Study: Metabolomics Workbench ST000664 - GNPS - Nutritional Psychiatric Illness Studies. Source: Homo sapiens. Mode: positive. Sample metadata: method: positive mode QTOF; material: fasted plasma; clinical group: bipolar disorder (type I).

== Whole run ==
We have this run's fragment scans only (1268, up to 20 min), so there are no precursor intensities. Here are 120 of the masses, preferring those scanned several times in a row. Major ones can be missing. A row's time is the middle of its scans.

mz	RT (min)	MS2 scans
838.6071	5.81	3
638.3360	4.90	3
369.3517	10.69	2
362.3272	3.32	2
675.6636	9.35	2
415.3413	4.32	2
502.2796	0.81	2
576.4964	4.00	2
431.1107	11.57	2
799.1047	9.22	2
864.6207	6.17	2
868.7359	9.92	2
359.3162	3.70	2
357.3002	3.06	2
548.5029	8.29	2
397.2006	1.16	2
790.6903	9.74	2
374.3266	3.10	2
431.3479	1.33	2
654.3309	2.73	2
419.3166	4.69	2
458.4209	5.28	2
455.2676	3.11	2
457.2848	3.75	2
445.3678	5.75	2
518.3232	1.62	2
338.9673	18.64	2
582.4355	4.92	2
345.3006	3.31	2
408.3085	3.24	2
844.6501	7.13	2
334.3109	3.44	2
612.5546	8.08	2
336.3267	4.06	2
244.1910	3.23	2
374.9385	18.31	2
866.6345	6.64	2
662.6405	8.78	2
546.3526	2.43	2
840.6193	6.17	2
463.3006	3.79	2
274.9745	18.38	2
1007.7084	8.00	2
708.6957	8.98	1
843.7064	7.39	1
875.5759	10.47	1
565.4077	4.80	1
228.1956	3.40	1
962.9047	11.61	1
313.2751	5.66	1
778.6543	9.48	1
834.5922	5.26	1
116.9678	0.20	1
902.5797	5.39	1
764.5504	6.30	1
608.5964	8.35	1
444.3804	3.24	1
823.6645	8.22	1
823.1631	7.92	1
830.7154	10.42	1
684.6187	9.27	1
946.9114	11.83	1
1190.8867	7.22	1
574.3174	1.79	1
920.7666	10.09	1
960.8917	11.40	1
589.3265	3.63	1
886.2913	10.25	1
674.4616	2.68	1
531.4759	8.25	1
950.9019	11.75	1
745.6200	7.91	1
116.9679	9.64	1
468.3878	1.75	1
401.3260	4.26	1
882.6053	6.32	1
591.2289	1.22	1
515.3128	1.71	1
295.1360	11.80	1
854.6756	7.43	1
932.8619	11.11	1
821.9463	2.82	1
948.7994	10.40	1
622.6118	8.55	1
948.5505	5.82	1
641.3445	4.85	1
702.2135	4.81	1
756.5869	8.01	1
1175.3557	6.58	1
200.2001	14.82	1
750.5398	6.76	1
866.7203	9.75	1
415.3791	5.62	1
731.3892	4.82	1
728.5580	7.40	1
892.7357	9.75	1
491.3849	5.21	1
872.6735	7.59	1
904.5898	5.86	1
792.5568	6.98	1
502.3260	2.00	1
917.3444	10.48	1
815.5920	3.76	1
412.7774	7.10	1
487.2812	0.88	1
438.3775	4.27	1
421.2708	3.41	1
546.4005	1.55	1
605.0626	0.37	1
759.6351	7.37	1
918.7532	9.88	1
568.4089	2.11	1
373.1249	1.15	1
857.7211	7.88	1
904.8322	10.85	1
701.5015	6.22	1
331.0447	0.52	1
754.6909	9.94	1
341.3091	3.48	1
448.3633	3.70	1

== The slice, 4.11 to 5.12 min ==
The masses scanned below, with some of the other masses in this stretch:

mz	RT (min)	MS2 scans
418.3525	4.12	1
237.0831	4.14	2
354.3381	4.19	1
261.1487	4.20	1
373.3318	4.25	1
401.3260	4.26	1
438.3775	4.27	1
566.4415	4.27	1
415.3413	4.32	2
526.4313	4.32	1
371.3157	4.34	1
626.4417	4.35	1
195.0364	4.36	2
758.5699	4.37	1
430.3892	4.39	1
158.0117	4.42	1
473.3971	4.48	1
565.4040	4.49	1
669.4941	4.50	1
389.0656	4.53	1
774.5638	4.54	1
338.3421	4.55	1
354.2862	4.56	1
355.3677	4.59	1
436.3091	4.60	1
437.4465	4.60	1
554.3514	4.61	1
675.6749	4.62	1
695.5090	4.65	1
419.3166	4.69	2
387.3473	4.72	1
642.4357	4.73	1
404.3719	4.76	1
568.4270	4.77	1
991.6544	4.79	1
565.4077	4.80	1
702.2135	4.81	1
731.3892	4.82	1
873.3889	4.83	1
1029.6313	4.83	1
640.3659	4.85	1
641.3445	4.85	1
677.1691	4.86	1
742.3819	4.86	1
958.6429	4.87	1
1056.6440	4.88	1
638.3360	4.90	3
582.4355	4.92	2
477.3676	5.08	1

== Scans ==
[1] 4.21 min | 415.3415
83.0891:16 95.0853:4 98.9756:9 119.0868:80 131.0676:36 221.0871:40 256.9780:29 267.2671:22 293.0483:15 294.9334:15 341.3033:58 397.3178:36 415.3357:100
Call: The ion is C24H47O5+. A better scan would help confirm this.

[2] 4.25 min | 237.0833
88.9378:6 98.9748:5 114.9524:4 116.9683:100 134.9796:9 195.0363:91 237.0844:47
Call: Likely inorganic or metal-containing ion. Estimated probability 0.93.

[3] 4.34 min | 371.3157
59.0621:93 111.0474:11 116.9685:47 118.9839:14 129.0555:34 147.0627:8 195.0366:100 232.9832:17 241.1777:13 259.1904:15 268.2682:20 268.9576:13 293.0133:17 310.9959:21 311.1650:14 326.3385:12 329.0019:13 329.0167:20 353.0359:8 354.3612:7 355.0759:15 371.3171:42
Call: The ion is C22H43O4+. A better scan would help confirm this. Much of the strong signal is not assigned to this ion.

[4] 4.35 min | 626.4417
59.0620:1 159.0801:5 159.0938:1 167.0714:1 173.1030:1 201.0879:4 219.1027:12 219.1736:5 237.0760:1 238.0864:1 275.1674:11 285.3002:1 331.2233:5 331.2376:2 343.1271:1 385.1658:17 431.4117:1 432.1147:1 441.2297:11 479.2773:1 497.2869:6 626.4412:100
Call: Best ion formula, uncertain: C38H60NO6+. Estimated probability 0.83.
Peak formulas, by exact mass:
- 626.4412 C38H60NO6+ precursor
- 497.2869 C30H41O6+ (C8H19N lost)
- 441.2297 C26H33O6+ (C12H27N lost)
- 385.1658 C22H25O6+
- 238.0864 C15H12NO2+
- 219.1736 C15H23O+
- 219.1027 C13H15O3+
- 159.0801 C11H11O+

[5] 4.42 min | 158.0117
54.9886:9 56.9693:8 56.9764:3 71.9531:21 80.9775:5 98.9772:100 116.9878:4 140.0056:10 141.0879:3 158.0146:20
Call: Likely inorganic or metal-containing ion. Estimated probability 0.80.

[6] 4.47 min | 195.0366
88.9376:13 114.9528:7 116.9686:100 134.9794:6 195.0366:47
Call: Likely inorganic or metal-containing ion. Estimated probability 0.80.

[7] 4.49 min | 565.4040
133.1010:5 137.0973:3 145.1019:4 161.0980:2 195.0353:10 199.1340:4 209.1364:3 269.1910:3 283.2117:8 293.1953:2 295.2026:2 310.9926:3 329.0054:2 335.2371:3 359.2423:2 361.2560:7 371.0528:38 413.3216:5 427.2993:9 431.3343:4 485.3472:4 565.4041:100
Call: Best ion formula, uncertain: C40H53O2+.

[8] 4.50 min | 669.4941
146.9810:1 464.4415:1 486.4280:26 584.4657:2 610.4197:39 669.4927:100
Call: A weak lead: SM 30:1;O2, C35H71N2O6P, [M+Na]+. Estimated probability 0.53.
Peak formulas, by exact mass:
- 669.4927 C35H71N2NaO6P+ precursor
- 610.4197 C32H62NNaO6P+ (C3H9N lost)

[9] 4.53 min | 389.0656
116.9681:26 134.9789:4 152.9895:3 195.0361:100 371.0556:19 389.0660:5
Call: The ion at 195.0361 would be the monomer if this is a proton-bound dimer. Mass differences fit H2O to 371.0556.

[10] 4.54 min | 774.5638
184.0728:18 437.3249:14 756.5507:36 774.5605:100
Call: Likely the lipid PC 34:2;O (C42H80NO9P, [M+H]+). Estimated probability 0.73.
Peak formulas, by exact mass:
- 774.5605 C42H81NO9P+ precursor
- 756.5507 C42H79NO8P+ (H2O lost)
- 437.3249 C26H45O5+
- 184.0728 C5H15NO4P+

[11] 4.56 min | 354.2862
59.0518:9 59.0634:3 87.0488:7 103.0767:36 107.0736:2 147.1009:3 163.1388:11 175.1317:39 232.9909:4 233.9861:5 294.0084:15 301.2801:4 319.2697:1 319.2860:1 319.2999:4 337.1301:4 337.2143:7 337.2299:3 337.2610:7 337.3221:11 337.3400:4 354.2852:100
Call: Best ion formula, uncertain: C17H40NO6+. A better scan would help confirm this.

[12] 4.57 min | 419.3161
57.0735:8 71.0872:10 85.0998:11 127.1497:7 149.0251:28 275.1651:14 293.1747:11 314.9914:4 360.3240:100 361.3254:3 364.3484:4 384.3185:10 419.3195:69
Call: The ion is C26H43O4+. A better scan would help confirm this. Much of the strong signal is not assigned to this ion.

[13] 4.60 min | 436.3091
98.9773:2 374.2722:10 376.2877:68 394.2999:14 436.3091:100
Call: Mass differences fit C2H2O to 394.2999, C2H4O2 to 376.2877. Candidate ion formulas, none certain: C22H46NO5S+ 0.47.

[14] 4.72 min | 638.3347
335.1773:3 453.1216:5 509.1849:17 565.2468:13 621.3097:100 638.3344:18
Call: Best ion formula, uncertain: C33H54NO7P2+. Estimated probability 0.59.
Peak formulas, by exact mass:
- 638.3344 C33H54NO7P2+ precursor
- 621.3097 C33H51O7P2+ (NH3 lost)
- 565.2468 C29H43O7P2+ (C4H11N lost)
- 509.1849 C25H35O7P2+ (C8H19N lost)
- 453.1216 C21H27O7P2+ (C12H27N lost)
Possible structures for C33H50O7P2 [M+NH4]+ (probability):
- CC(C)(C)c1ccc(OP2OCC3(CO2)COP(=O)(Oc2ccc(C(C)(C)C)cc2C(C)(C)C)OC3)c(C(C)(C)C)c1 0.39
- other 0.61

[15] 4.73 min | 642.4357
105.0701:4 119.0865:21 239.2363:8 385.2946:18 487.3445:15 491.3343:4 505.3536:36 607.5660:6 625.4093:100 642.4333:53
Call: Mass differences fit NH3 to 625.4093. Candidate ion formulas, none certain: C38H60NO7+ 0.63. Assuming C38H60NO7+: peaks explained: 625.4093 C38H57O7+, 505.3536 C30H49O6+, 491.3343 C29H47O6+, 487.3445 C30H47O5+, 385.2946 C22H41O5+, 239.2363 C16H31O+, 119.0865 C9H11+, 105.0701 C8H9+.

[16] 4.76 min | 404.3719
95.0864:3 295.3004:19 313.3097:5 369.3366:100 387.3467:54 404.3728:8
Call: A weak lead: MG 20:0, C23H46O4, [M+NH4]+. Estimated probability 0.52.
Peak formulas, by exact mass:
- 404.3728 C23H50NO4+ precursor
- 387.3467 C23H47O4+ (NH3 lost)
- 369.3366 C23H45O3+ (H2O + NH3 lost)
- 313.3097 C20H41O2+ (C3H9NO2 lost)
- 295.3004 C20H39O+

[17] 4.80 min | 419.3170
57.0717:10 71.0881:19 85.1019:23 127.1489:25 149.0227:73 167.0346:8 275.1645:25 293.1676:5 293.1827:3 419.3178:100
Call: [M+H]+ of C26H42O4; a weak lead is Diisononyl phthalate, CC(C)CCCCCCOC(=O)c1ccccc1C(=O)OCCCCCCC(C)C or something close to it. Estimated probability 0.60.
Peak formulas, by exact mass:
- 419.3178 C26H43O4+ precursor
- 275.1645 C17H23O3+ (C9H20O lost)
- 167.0346 C8H7O4+
- 149.0227 C8H5O3+
- 127.1489 C9H19+
- 85.1019 C6H13+

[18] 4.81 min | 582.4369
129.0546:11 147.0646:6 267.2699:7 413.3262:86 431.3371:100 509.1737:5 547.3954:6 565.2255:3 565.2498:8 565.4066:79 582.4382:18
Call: Best ion formula, uncertain: C33H60NO7+. Estimated probability 0.64.
Peak formulas, by exact mass:
- 582.4382 C33H60NO7+ precursor
- 565.4066 C33H57O7+ (NH3 lost)
- 431.3371 C24H47O6+ (C9H13NO lost)
- 413.3262 C24H45O5+ (C9H15NO2 lost)
- 267.2699 C18H35O+
- 147.0646 C6H11O4+
- 129.0546 C6H9O3+

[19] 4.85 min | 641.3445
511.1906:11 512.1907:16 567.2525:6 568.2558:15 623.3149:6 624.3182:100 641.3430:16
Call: Mass differences fit NH3 to 624.3182. Candidate ion formulas, none certain: C35H49N2O9+ 0.13.

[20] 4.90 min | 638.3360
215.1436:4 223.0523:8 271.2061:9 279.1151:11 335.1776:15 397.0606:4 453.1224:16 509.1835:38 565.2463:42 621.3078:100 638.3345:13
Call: Best ion formula, uncertain: C33H54NO7P2+. Estimated probability 0.59.
Peak formulas, by exact mass:
- 638.3345 C33H54NO7P2+ precursor
- 621.3078 C33H51O7P2+ (NH3 lost)
- 565.2463 C29H43O7P2+ (C4H11N lost)
- 509.1835 C25H35O7P2+ (C8H19N lost)
- 453.1224 C21H27O7P2+ (C12H27N lost)
- 271.2061 C19H27O+
- 223.0523 C11H12O3P+
Possible structures for C33H50O7P2 [M+NH4]+ (probability):
- CC(C)(C)c1ccc(OP2OCC3(CO2)COP(=O)(Oc2ccc(C(C)(C)C)cc2C(C)(C)C)OC3)c(C(C)(C)C)c1 0.39
- other 0.61

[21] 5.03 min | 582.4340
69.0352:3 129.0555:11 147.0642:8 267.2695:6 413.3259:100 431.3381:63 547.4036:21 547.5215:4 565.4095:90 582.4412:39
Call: Best ion formula, uncertain: C33H60NO7+. Estimated probability 0.64.
Peak formulas, by exact mass:
- 582.4412 C33H60NO7+ precursor
- 565.4095 C33H57O7+ (NH3 lost)
- 547.4036 C33H55O6+ (H2O + NH3 lost)
- 431.3381 C24H47O6+ (C9H13NO lost)
- 413.3259 C24H45O5+ (C9H15NO2 lost)
- 267.2695 C18H35O+
- 129.0555 C6H9O3+

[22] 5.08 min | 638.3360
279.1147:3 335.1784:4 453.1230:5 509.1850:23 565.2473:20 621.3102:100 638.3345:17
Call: Best ion formula, uncertain: C33H54NO7P2+. Estimated probability 0.59.
Peak formulas, by exact mass:
- 638.3345 C33H54NO7P2+ precursor
- 621.3102 C33H51O7P2+ (NH3 lost)
- 565.2473 C29H43O7P2+ (C4H11N lost)
- 509.1850 C25H35O7P2+ (C8H19N lost)
- 453.1230 C21H27O7P2+ (C12H27N lost)
Possible structures for C33H50O7P2 [M+NH4]+ (probability):
- CC(C)(C)c1ccc(OP2OCC3(CO2)COP(=O)(Oc2ccc(C(C)(C)C)cc2C(C)(C)C)OC3)c(C(C)(C)C)c1 0.39
- other 0.61

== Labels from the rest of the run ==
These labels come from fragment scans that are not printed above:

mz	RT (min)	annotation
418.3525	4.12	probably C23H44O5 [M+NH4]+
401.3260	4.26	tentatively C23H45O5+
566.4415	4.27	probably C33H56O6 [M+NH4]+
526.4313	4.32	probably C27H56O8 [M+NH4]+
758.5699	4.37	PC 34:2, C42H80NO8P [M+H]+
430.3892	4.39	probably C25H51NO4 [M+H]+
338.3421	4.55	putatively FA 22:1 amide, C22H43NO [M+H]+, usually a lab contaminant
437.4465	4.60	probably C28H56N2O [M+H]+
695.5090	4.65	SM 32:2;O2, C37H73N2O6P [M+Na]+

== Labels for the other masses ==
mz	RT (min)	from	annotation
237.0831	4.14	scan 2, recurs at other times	probably an inorganic or metal-containing ion (perhaps background, or a peak's tail)
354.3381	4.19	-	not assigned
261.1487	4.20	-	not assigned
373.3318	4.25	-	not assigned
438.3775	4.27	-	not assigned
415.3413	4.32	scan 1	probably C24H47O5+
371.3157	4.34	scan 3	probably C22H43O4+ (the spectrum may be mixed)
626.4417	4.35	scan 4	tentatively C38H60NO6+
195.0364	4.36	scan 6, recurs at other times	probably an inorganic or metal-containing ion (perhaps background, or a peak's tail)
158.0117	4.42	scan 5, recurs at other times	probably an inorganic or metal-containing ion (perhaps background, or a peak's tail)
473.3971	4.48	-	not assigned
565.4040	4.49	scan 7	tentatively C40H53O2+
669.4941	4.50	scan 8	tentatively SM 30:1;O2, C35H71N2O6P [M+Na]+
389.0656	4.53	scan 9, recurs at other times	not assigned (perhaps background, or a peak's tail)
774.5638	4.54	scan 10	likely PC 34:2;O, C42H80NO9P [M+H]+
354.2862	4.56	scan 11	tentatively C17H40NO6+
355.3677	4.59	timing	probably [M+NH4]+ of the molecule that gives 338.3421 (putatively FA 22:1 amide), usually a lab contaminant
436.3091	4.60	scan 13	not assigned
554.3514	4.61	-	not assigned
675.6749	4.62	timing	probably [2M+H]+ of the molecule that gives 338.3421 (putatively FA 22:1 amide), usually a lab contaminant
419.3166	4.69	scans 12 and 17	tentatively Diisononyl phthalate or an isomer, C26H42O4 [M+H]+, usually a lab contaminant
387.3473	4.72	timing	probably [M+H]+ of the molecule that gives 404.3719 (tentatively MG 20:0)
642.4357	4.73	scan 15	not assigned
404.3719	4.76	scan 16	tentatively MG 20:0, C23H46O4 [M+NH4]+
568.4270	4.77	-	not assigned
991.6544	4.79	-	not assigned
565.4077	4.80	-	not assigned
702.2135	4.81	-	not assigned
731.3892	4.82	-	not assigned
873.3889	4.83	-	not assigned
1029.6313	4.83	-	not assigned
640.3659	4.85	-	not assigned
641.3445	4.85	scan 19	not assigned
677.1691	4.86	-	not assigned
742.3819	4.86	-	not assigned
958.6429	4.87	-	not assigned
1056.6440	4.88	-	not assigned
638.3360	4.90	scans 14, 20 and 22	tentatively C33H54NO7P2+
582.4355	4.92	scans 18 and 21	tentatively C33H60NO7+
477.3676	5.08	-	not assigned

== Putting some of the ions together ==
- At 4.55 min, 3 masses probably come from one molecule, putatively FA 22:1 amide (C22H43NO), usually a lab contaminant: 338.3421 [M+H]+, 355.3677 [M+NH4]+ and 675.6749 [2M+H]+.
- At 4.76 min, 2 masses probably come from one molecule, tentatively MG 20:0 (C23H46O4): 404.3719 [M+NH4]+ and 387.3473 [M+H]+.